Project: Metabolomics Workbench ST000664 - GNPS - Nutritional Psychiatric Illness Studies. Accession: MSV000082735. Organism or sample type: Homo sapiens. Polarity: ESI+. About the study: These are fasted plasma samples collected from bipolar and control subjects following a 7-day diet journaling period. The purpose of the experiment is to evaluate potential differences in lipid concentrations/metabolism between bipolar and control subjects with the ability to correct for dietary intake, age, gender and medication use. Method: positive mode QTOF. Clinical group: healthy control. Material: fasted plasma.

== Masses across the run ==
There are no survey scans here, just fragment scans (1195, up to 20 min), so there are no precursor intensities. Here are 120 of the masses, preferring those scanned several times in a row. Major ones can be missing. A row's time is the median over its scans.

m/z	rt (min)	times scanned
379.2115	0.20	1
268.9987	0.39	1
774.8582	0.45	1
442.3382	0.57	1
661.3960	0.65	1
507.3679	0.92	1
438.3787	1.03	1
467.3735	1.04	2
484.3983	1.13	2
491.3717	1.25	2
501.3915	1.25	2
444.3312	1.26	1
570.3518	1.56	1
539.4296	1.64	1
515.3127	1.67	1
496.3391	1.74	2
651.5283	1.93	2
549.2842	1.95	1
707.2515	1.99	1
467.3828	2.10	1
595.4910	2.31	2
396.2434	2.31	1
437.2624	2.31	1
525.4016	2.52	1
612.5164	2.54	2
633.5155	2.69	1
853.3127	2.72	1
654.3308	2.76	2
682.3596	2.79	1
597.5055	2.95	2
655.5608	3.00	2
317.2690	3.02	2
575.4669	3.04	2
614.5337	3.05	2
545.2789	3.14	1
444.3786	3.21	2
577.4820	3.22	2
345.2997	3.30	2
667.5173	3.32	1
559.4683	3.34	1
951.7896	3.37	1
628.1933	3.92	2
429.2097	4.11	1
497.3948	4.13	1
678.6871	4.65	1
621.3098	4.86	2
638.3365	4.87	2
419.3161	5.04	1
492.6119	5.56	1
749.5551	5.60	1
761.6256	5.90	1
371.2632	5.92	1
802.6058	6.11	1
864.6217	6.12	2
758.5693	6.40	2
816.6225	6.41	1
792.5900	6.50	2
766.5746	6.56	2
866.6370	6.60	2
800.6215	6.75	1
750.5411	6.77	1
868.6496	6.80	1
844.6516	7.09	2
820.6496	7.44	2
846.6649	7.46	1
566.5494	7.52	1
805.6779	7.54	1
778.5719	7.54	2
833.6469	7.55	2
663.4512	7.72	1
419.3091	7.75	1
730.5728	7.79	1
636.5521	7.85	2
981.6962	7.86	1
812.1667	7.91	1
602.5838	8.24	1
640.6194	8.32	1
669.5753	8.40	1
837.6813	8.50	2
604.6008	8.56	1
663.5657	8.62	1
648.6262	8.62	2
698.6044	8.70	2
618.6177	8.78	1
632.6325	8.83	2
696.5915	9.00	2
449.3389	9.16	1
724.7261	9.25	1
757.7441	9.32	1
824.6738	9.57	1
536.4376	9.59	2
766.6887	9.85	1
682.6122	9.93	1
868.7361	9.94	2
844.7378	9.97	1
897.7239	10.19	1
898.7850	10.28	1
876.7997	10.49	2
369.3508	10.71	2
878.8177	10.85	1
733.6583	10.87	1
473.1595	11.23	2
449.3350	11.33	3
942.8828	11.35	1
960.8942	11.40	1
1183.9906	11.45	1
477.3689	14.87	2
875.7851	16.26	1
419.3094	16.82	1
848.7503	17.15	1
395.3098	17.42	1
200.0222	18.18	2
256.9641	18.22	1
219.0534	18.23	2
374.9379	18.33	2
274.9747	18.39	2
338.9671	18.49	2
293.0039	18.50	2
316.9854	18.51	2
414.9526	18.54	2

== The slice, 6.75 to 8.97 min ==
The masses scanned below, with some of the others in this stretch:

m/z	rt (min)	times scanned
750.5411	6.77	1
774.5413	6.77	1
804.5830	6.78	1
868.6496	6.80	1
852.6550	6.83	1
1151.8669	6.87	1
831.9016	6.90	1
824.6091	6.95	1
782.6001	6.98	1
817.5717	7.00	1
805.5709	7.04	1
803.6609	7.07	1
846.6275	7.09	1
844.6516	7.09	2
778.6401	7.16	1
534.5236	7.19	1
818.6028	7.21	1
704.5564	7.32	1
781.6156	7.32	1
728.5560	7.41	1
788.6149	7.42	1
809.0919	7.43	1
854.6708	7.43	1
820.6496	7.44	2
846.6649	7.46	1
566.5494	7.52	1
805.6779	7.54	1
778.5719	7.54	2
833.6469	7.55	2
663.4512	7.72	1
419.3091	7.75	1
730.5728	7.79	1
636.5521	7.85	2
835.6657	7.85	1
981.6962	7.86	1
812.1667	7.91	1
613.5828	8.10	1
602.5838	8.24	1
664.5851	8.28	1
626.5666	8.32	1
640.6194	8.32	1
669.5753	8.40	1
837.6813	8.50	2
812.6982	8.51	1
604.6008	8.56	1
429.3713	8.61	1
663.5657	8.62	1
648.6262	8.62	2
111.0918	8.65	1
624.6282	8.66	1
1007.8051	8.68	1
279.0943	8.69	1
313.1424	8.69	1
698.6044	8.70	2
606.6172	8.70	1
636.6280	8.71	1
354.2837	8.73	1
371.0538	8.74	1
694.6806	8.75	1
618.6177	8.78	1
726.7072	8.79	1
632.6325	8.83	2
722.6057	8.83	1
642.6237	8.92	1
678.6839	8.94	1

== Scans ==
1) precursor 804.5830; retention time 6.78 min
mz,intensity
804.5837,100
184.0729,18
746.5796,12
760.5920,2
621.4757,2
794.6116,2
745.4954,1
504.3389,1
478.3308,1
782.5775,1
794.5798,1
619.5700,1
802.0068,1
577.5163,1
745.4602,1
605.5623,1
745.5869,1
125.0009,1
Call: Tentative composition C47H83NO7P+.
Peaks: 804.5837 precursor | 746.5796 C45H81NO5P+ | 577.5163 C37H69O4+ | 478.3308 C24H49NO6P+ | 184.0729 C5H15NO4P+

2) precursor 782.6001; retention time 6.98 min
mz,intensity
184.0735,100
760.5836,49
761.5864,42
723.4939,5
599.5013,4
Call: Tentative composition C45H85NO7P+.
Peaks: 184.0735 C5H15NO4P+

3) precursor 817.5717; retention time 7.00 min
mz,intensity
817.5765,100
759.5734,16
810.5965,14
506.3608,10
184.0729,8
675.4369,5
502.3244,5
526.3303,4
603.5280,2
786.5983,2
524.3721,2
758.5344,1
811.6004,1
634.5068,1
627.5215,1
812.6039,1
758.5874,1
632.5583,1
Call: Tentative composition C44H83NO10P+. What was isolated is the M+1 isotope of that ion.

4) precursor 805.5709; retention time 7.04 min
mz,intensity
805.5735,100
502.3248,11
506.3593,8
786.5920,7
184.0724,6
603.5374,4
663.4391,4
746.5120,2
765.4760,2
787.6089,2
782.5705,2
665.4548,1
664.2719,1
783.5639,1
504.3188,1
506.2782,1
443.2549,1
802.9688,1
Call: Tentative composition C42H82N2O10P+. Another ion of the same compound would help confirm this.
Peaks: 805.5735 precursor | 746.5120 C40H75O10P+• | 665.4548 C33H66N2O9P+ | 663.4391 C33H64N2O9P+ | 506.3593 C26H53NO6P+ | 184.0724 C5H15NO4P+

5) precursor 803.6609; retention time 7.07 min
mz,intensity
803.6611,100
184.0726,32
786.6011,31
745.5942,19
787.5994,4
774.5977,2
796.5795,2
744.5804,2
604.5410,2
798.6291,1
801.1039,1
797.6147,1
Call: Likely formula C45H91N2O7P ([M+H]+, ion C45H92N2O7P+).
Peaks: 803.6611 precursor | 604.5410 C35H75NO4P+ | 184.0726 C5H15NO4P+

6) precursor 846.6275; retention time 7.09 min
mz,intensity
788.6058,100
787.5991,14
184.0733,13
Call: Tentative composition C43H90N3NaO9P+. Another ion of the same compound would help confirm this.

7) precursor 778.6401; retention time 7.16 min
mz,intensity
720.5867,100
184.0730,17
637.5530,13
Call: Probably SM 37:1;O3, C42H85N2O7P, as [M+NH4]+.
Peaks: 720.5867 C40H83NO7P+ | 637.5530 C36H78O6P+

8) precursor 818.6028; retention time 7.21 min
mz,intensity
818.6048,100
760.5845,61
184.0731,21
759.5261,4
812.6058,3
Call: Tentative composition C48H85NO7P+. A better scan would help confirm this.

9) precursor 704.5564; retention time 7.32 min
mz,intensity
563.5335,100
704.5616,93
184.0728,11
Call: The ion is C39H79NO7P+. Class: Glycerophospholipids. A better scan would help confirm this.
Peaks: 704.5616 precursor | 184.0728 C5H15NO4P+

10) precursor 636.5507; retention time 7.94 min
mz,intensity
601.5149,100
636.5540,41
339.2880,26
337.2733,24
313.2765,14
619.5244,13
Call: Likely formula C39H70O5 ([M+NH4]+, ion C39H74NO5+). Class: Glycerolipids.
Peaks: 636.5540 precursor | 601.5149 C39H69O4+ | 339.2880 C21H39O3+ | 337.2733 C21H37O3+ | 313.2765 C22H35N+•

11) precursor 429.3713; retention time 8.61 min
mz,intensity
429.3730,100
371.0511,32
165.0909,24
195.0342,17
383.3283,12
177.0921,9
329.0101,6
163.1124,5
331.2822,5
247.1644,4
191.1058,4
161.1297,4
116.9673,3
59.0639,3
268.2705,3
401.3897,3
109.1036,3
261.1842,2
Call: The ion is C29H49O2+. A better scan would help confirm this.

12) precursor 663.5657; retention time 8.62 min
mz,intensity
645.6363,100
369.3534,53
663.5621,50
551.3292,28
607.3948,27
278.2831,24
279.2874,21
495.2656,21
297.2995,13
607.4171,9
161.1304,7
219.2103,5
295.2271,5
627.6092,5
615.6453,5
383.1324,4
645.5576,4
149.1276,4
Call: Tentative composition C45H75O3+. A better scan would help confirm this. Much of the strong signal is not assigned to this ion.

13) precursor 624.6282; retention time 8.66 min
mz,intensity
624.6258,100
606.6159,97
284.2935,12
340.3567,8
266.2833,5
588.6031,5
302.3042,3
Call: Lipid Cer 40:0;O2 (C40H81NO3, [M+H]+); chains and positions are not fixed.
Peaks: 624.6258 precursor | 606.6159 C40H80NO2+ | 340.3567 C22H46NO+ | 284.2935 C18H38NO+ | 266.2833 C18H36N+

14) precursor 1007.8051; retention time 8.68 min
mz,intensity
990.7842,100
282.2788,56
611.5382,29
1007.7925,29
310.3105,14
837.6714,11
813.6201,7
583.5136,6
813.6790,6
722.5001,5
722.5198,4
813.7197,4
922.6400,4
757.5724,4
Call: Tentative composition C59H112N2O8P+. A better scan would help confirm this.
Peaks: 990.7842 C59H109NO8P+ | 837.6714 C50H94O7P+ | 310.3105 C20H40NO+ | 282.2788 C18H36NO+
Possible structures for C59H108NO8P [M+NH4]+ (probability): CCCCCC=CCC=CCC=CCC=CCC=CCCCCCCCCCCCCCCCCCCC(=O)OCC(O)COP(=O)(O)OCCNC(=O)CCCCCCCCCCCCCCC (0.10) | CCC=CCC=CCC=CCC=CCC=CCCCCCCCCCCCCCCCCCCCCCC(=O)OCC(O)COP(=O)(O)OCCNC(=O)CCCCCCCCCCCCCCC (0.09) | other (0.81)

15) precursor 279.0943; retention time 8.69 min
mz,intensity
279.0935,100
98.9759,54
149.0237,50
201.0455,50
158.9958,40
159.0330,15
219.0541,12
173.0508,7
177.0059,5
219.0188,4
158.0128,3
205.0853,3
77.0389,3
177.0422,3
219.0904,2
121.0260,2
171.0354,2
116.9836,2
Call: The ion is C18H16OP+. Much of the strong signal is not assigned to this ion.

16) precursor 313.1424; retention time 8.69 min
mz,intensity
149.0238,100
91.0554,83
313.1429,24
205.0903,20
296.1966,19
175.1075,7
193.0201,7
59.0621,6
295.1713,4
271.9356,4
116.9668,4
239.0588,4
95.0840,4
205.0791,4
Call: Tentatively Benzyl butyl phthalate, CCCCOC(=O)c1ccccc1C(=O)OCc1ccccc1 or a related isomer (C19H20O4, [M+H]+). This spectrum alone may not be enough to confirm it.
Peaks: 313.1429 precursor | 149.0238 C8H5O3+ | 91.0554 C7H7+

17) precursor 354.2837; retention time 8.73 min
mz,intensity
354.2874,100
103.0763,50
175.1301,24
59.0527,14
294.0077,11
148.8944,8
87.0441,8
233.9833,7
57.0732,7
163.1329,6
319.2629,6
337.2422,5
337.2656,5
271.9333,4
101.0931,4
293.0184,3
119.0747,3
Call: Tentative composition C17H40NO6+. A better scan would help confirm this.

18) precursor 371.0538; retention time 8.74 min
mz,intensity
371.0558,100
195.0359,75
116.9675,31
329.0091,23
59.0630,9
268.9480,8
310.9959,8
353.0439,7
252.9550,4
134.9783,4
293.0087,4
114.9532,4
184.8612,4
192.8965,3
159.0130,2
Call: Reads as metal adduct ion.

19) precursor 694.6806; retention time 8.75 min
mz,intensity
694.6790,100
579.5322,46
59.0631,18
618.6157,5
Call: Reads as inorganic or metal-containing ion.

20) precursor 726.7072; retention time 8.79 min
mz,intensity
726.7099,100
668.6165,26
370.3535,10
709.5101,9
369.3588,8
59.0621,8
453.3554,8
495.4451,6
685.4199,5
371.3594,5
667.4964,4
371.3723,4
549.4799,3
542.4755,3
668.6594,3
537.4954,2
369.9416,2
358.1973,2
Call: Tentative composition C49H92NO2+. A better scan would help confirm this.

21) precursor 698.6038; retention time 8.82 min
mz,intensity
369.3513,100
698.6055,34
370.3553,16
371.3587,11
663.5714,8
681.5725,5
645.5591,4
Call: Likely formula C45H76O4 ([M+NH4]+, ion C45H80NO4+). Class: Steroids and steroid derivatives.
Peaks: 698.6055 precursor | 663.5714 C45H75O3+ | 645.5591 C45H73O2+ | 369.3513 C27H45+

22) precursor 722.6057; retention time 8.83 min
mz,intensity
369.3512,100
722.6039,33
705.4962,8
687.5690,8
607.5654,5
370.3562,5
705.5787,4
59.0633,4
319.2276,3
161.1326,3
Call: Probably CE 20:4;O2, C47H76O4, as [M+NH4]+.
Peaks: 722.6039 precursor | 705.5787 C47H77O4+ | 687.5690 C47H75O3+ | 607.5654 C39H75O4+ | 369.3512 C27H45+

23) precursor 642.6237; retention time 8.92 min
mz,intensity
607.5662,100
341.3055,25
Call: Reads as inorganic or metal-containing ion.

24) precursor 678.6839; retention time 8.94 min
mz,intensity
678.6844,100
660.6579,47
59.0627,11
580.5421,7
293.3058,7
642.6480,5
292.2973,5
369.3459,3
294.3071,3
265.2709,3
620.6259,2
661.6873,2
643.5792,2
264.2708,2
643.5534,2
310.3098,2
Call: Reads as inorganic or metal-containing ion. A better scan would help confirm this.

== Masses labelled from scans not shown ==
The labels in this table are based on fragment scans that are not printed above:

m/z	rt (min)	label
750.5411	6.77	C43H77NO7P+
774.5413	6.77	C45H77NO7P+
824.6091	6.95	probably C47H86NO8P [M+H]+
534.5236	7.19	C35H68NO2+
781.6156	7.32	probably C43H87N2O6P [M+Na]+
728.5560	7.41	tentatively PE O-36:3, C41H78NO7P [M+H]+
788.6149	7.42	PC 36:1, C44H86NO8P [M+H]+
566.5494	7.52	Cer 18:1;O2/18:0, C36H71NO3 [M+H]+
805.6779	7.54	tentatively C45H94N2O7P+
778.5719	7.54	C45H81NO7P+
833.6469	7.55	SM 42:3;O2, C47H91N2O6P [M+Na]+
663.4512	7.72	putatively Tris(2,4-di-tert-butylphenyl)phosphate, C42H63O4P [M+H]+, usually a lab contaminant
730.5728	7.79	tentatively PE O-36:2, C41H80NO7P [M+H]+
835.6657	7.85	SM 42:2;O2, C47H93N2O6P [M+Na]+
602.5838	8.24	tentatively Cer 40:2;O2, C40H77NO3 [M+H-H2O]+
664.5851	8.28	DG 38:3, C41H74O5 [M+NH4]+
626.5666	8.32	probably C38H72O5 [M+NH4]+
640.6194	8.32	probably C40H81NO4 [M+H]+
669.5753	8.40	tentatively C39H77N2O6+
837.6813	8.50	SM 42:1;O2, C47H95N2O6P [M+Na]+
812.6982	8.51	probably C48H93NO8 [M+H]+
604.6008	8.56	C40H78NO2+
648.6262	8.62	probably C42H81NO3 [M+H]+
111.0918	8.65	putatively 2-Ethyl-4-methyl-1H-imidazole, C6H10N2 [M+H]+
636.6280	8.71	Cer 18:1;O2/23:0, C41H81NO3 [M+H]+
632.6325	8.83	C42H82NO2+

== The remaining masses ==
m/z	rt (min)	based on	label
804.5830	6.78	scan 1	tentatively C47H83NO7P+
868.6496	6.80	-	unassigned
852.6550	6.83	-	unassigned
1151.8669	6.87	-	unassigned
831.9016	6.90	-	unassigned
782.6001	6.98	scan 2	tentatively C45H85NO7P+
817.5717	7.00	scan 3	perhaps an isotope peak of C44H83NO10P+
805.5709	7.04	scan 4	tentatively C42H82N2O10P+
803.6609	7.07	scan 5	probably C45H91N2O7P [M+H]+
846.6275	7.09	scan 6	tentatively C43H90N3NaO9P+
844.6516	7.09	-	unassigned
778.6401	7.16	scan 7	likely SM 37:1;O3, C42H85N2O7P [M+NH4]+
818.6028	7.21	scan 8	tentatively C48H85NO7P+
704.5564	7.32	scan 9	probably C39H79NO7P+
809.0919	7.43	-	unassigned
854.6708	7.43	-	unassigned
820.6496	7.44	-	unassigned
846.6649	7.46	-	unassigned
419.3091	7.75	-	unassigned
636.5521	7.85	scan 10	probably C39H70O5 [M+NH4]+
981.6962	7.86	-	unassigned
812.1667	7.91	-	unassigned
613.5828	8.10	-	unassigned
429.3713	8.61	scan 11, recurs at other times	probably C29H49O2+ (perhaps background, or a peak's tail)
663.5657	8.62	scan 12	tentatively C45H75O3+ (the spectrum may be mixed)
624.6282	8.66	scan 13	Cer 40:0;O2, C40H81NO3 [M+H]+
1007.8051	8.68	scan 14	tentatively C59H112N2O8P+
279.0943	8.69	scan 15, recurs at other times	probably C18H16OP+ (the spectrum may be mixed) (perhaps background, or a peak's tail)
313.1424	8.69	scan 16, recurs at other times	tentatively Benzyl butyl phthalate or an isomer, C19H20O4 [M+H]+, usually a lab contaminant (perhaps background, or a peak's tail)
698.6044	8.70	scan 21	probably C45H76O4 [M+NH4]+
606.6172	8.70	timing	probably [M+H-H2O]+ of the molecule that gives 624.6282 (Cer 40:0;O2)
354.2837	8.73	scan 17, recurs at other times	tentatively C17H40NO6+ (perhaps background, or a peak's tail)
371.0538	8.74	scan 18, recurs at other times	probably a metal adduct ion (perhaps background, or a peak's tail)
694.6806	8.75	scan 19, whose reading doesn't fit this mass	unassigned
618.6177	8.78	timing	probably [M+H-H2O]+ of the molecule that gives 636.6280 (Cer 18:1;O2/23:0)
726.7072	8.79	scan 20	tentatively C49H92NO2+
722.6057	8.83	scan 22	likely CE 20:4;O2, C47H76O4 [M+NH4]+
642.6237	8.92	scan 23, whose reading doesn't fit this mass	unassigned
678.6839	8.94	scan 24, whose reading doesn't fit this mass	unassigned

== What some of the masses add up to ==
- At 8.66 min, 2 masses probably come from one molecule, Cer 40:0;O2 (C40H81NO3): 624.6282 [M+H]+ and 606.6172 [M+H-H2O]+.
- At 8.71 min, 2 masses probably come from one molecule, Cer 18:1;O2/23:0 (C41H81NO3): 636.6280 [M+H]+ and 618.6177 [M+H-H2O]+.